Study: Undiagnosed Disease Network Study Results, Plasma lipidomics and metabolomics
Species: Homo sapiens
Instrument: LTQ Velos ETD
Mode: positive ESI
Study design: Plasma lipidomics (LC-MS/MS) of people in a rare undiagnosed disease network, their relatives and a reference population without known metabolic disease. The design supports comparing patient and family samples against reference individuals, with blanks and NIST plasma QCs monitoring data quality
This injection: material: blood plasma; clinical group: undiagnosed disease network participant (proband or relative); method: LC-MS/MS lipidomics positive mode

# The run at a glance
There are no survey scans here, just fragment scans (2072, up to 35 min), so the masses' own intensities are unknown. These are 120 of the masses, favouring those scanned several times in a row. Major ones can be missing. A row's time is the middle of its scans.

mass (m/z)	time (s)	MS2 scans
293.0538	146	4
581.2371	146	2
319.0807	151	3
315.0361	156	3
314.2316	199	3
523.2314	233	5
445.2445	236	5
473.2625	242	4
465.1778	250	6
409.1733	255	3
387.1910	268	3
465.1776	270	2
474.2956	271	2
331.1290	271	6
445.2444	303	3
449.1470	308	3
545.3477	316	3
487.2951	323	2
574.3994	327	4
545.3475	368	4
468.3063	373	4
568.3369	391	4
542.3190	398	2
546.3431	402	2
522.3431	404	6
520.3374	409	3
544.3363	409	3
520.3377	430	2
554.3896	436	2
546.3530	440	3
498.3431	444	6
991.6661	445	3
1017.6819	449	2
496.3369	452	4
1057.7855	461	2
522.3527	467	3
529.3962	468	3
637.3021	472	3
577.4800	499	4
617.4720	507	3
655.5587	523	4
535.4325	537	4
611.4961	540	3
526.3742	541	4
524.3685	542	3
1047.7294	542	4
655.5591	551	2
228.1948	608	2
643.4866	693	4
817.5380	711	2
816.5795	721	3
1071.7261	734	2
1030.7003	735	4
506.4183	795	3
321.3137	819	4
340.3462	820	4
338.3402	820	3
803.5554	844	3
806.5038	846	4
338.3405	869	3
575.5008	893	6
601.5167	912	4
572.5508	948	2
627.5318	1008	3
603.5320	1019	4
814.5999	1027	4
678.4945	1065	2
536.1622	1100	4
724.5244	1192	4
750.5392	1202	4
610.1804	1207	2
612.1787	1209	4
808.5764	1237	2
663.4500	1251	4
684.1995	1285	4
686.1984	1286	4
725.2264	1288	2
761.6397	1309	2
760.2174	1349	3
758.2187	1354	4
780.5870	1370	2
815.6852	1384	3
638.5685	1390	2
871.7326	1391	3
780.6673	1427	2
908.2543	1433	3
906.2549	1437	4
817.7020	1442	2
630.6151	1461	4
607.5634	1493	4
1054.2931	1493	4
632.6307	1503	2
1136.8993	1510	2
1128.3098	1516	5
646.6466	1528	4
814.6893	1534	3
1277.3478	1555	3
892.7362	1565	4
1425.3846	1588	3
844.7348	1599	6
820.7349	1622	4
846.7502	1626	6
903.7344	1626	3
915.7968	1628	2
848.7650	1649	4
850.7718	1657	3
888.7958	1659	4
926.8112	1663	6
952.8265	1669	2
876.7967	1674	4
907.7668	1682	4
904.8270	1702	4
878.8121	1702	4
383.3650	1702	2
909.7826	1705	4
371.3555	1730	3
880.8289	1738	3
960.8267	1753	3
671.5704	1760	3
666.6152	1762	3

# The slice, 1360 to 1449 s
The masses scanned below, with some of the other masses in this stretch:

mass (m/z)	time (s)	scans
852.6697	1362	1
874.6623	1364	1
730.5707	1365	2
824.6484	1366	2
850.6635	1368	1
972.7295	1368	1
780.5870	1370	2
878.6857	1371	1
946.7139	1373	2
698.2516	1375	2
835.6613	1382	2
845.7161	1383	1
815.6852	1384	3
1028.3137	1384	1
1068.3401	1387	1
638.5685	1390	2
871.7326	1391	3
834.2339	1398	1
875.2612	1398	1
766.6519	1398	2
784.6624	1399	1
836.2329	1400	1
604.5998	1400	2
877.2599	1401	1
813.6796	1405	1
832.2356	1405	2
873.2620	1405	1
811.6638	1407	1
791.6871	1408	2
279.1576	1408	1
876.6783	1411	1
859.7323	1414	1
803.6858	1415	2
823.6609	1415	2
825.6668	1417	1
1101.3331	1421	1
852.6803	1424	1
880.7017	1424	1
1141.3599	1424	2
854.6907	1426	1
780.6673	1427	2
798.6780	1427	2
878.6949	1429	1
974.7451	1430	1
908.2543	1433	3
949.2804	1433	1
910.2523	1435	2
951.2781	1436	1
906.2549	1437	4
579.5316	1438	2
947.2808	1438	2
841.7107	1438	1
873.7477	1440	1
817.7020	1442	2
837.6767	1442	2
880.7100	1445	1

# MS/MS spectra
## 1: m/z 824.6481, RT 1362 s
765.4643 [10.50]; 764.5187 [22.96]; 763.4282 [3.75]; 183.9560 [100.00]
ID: Ion C48H91NO7P+, likely [M+H-H2O]+ of C48H92NO8P; structure open. Confidence 0.72.

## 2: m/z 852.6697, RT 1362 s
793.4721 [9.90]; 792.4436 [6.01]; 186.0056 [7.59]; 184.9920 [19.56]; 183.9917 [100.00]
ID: Tentative composition C50H93NO7P+. What was isolated is the M+2 isotope of that ion. Confidence 0.63.

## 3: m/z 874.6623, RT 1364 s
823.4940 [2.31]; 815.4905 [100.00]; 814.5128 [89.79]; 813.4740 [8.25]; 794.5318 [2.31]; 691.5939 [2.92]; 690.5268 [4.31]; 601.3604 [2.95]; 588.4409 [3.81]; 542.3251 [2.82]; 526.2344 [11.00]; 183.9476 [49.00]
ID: Ion formula C52H93NO7P+; adduct and structure open. This scan alone may not settle the call. Much of the strong signal is not assigned to this ion.

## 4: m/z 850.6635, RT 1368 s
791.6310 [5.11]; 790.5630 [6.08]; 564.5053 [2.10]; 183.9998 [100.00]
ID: Ion C50H93NO7P+, likely [M+H]+ of C50H92NO7P; structure open. This scan alone may not settle the call. Confidence 0.74.
Annotated peaks:
791.6310 C48H88O6P+ (loss of C2H5NO)
183.9998 C3H7NO6P+

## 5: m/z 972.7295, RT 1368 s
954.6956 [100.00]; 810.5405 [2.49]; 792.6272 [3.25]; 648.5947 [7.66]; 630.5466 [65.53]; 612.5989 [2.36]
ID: A weak lead: Hex2Cer 42:2;O2, C54H101NO13, [M+H]+. Confidence 0.57.
Annotated peaks:
954.6956 C54H98O13+•
630.5466 C40H72NO4+

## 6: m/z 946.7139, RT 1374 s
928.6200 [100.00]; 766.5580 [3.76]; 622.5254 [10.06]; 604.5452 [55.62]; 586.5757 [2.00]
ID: Ion formula C52H100NO13+; adduct and structure open. This scan alone may not settle the call. Much of the strong signal is not assigned to this ion.

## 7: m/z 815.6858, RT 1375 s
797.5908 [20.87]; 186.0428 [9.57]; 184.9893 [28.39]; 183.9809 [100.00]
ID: Tentative composition C47H94N2O6P+. What was isolated is the M+2 isotope of that ion.

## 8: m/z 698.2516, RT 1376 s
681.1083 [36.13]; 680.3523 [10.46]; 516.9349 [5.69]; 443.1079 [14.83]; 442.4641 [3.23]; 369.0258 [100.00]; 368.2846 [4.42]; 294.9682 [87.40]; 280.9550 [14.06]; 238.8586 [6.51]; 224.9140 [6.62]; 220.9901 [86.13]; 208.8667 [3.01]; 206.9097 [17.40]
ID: Reads as siloxane background ion. This scan alone may not settle the call. Confidence 0.93.

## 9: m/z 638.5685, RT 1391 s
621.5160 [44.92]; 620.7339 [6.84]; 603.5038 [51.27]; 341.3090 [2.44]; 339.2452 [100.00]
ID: Ion formula C39H76NO5+; adduct and structure open. This scan alone may not settle the call. Much of the strong signal is not assigned to this ion.

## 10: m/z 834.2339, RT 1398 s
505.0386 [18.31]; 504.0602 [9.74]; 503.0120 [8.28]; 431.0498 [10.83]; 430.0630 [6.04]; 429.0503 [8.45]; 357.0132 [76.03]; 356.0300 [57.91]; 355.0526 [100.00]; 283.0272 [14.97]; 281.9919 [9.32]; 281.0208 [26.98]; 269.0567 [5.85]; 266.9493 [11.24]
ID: Reads as siloxane background ion. This scan alone may not settle the call. Confidence 0.93.

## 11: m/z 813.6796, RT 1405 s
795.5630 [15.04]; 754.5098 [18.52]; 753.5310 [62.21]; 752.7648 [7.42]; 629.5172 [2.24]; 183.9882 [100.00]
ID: Ion C47H94N2O6P+, likely [M+H]+ of C47H93N2O6P; structure open. This scan alone may not settle the call. Confidence 0.74.

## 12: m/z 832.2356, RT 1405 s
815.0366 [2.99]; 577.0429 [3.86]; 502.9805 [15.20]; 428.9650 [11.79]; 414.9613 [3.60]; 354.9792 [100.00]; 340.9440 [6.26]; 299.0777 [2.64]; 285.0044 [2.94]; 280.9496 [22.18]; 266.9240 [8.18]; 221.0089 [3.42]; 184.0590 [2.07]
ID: Reads as siloxane background ion. This scan alone may not settle the call. Confidence 0.93.

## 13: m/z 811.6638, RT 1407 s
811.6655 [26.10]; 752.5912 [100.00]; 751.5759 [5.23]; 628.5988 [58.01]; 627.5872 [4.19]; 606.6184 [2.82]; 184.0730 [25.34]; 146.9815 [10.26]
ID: Likely the lipid SM 40:0;O2 (C45H93N2O6P, [M+Na]+). Confidence 0.77.
Annotated peaks:
811.6655 precursor
752.5912 C42H84NNaO6P+ (loss of C3H9N)
146.9815 C2H5NaO4P+

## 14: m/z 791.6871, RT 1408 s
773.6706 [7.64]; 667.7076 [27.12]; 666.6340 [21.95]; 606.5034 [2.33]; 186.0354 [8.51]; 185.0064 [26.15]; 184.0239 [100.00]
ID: Tentative composition C45H94N2O6P+. What was isolated is the M+2 isotope of that ion.

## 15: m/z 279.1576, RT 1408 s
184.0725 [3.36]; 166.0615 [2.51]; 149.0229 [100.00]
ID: Ion C16H23O4+, likely [M+H]+ of C16H22O4; structure open. Confidence 0.77.
Candidates for C16H22O4 [M+H]+, with the chance of each:
Dibutyl phthalate, CCCCOC(=O)c1ccccc1C(=O)OCCCC: 27%
Octyl hydrogen phthalate, CCCCCCCCOC(=O)c1ccccc1C(=O)O: 5%
Diisobutyl phthalate, CC(C)COC(=O)c1ccccc1C(=O)OCC(C)C: 5%
none of these: 63%
Annotated peaks:
149.0229 C8H5O3+

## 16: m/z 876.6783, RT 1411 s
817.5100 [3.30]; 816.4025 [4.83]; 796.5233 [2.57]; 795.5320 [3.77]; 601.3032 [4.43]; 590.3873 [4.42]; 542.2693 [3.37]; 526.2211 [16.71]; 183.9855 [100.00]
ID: Tentative composition C52H95NO7P+. This scan alone may not settle the call. Much of the strong signal is not assigned to this ion.

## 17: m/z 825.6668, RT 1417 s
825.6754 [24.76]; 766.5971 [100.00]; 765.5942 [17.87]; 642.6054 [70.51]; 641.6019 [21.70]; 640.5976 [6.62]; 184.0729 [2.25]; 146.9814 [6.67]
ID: A weak lead: SM 41:1;O2, C46H93N2O6P, [M+Na]+. What was isolated is the M+2 isotope of that ion. Confidence 0.60.

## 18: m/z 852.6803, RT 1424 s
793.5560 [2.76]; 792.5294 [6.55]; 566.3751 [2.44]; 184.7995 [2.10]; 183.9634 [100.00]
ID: Likely the lipid PC O-42:4 (C50H94NO7P, [M+H]+). This scan alone may not settle the call. Confidence 0.77.
Annotated peaks:
183.9634 C2H3NO7P+

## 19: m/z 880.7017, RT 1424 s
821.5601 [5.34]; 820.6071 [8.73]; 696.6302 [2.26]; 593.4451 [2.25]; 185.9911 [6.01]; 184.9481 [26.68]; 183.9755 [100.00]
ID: Tentative composition C52H97NO7P+. What was isolated is the M+2 isotope of that ion. Confidence 0.81.

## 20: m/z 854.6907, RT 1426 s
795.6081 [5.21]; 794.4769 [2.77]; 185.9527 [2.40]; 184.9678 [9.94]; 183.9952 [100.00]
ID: Tentative composition C50H97NO7P+. This scan alone may not settle the call.

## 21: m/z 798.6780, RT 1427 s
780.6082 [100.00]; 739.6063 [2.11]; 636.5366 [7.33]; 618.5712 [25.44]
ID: Ion formula C47H92NO8+; adduct and structure open. This scan alone may not settle the call. Much of the strong signal is not assigned to this ion.

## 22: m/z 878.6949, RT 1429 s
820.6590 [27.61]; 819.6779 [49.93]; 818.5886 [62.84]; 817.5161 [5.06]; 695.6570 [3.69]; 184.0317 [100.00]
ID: Tentative composition C52H97NO7P+.

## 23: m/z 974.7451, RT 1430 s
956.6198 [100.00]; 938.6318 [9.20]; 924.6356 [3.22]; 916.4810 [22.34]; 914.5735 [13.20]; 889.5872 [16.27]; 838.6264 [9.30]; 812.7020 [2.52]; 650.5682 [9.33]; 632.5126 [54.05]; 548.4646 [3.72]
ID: Ion formula C54H104NO13+; adduct and structure open. This scan alone may not settle the call. Much of the strong signal is not assigned to this ion.

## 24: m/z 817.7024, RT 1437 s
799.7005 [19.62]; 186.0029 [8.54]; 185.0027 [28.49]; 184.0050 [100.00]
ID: Tentative composition C47H96N2O6P+. What was isolated is the M+2 isotope of that ion.

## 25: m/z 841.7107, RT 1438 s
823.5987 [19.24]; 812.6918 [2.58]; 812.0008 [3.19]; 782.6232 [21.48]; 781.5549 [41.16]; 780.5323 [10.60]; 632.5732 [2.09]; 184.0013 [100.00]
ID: Tentative composition C49H98N2O6P+. This scan alone may not settle the call.

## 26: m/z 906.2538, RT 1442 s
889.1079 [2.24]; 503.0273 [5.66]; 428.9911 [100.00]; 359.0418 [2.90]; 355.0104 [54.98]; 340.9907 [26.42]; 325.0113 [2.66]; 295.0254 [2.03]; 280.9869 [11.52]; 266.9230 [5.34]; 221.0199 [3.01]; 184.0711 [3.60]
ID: Reads as siloxane background ion. This scan alone may not settle the call. Confidence 0.93.

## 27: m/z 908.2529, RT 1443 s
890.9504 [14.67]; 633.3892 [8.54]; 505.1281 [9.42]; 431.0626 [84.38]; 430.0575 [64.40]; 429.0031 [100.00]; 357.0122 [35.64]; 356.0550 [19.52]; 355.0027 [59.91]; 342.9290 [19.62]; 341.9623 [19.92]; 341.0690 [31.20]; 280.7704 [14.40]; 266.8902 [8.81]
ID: Reads as siloxane background ion. This scan alone may not settle the call. Confidence 0.93.

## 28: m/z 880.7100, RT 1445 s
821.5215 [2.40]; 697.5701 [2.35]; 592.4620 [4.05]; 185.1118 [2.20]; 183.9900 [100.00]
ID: Tentative composition C52H99NO7P+. Much of the strong signal is not assigned to this ion.

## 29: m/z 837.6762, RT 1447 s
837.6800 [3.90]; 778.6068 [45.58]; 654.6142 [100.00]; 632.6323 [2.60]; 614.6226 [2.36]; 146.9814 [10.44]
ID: Likely the lipid SM 42:1;O2 (C47H95N2O6P, [M+Na]+). Confidence 0.83.
Annotated peaks:
837.6800 precursor
778.6068 C44H86NNaO6P+ (loss of C3H9N)
146.9814 C2H5NaO4P+

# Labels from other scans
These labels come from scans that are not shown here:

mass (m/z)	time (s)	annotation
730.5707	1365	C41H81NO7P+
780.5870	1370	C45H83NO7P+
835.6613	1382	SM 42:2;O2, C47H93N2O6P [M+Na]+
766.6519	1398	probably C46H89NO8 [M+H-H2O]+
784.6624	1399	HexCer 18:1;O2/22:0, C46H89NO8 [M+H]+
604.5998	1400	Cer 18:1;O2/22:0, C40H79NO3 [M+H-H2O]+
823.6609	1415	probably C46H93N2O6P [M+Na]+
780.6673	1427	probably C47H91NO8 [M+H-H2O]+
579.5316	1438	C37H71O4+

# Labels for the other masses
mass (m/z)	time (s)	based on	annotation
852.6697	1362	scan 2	perhaps an isotope peak of C50H93NO7P+
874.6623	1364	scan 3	probably C52H93NO7P+ (the spectrum may be mixed)
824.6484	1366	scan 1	probably C48H92NO8P [M+H-H2O]+
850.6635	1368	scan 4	probably C50H92NO7P [M+H]+
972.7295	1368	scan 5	tentatively Hex2Cer 42:2;O2, C54H101NO13 [M+H]+
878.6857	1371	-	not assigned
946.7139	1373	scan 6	probably C52H100NO13+ (the spectrum may be mixed)
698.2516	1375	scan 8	probably a siloxane background ion
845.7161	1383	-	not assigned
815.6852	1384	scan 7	perhaps an isotope peak of C47H94N2O6P+
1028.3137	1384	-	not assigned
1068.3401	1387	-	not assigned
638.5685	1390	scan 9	probably C39H76NO5+ (the spectrum may be mixed)
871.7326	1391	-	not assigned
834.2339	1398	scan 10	probably a siloxane background ion
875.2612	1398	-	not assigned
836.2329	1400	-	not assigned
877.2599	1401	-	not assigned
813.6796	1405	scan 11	probably C47H93N2O6P [M+H]+
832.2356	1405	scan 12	probably a siloxane background ion
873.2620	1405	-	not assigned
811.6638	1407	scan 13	likely SM 40:0;O2, C45H93N2O6P [M+Na]+
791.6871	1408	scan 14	perhaps an isotope peak of C45H94N2O6P+
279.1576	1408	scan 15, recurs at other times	probably C16H22O4 [M+H]+ (perhaps background, or a peak's tail)
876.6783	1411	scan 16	tentatively C52H95NO7P+ (the spectrum may be mixed)
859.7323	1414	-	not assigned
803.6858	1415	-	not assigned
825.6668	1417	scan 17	perhaps an isotope peak of C46H93N2NaO6P+
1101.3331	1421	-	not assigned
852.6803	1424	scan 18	likely PC O-42:4, C50H94NO7P [M+H]+
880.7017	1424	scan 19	perhaps an isotope peak of C52H97NO7P+
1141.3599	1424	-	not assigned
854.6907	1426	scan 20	tentatively C50H97NO7P+
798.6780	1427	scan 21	probably C47H92NO8+ (the spectrum may be mixed)
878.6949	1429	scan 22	tentatively C52H97NO7P+
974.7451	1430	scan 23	probably C54H104NO13+ (the spectrum may be mixed)
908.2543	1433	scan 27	probably a siloxane background ion
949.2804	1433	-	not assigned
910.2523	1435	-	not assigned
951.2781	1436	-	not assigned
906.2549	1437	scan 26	probably a siloxane background ion
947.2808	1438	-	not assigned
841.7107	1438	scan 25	tentatively C49H98N2O6P+
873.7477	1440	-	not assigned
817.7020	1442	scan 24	perhaps an isotope peak of C47H96N2O6P+
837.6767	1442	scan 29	likely SM 42:1;O2, C47H95N2O6P [M+Na]+
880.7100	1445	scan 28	tentatively C52H99NO7P+ (the spectrum may be mixed)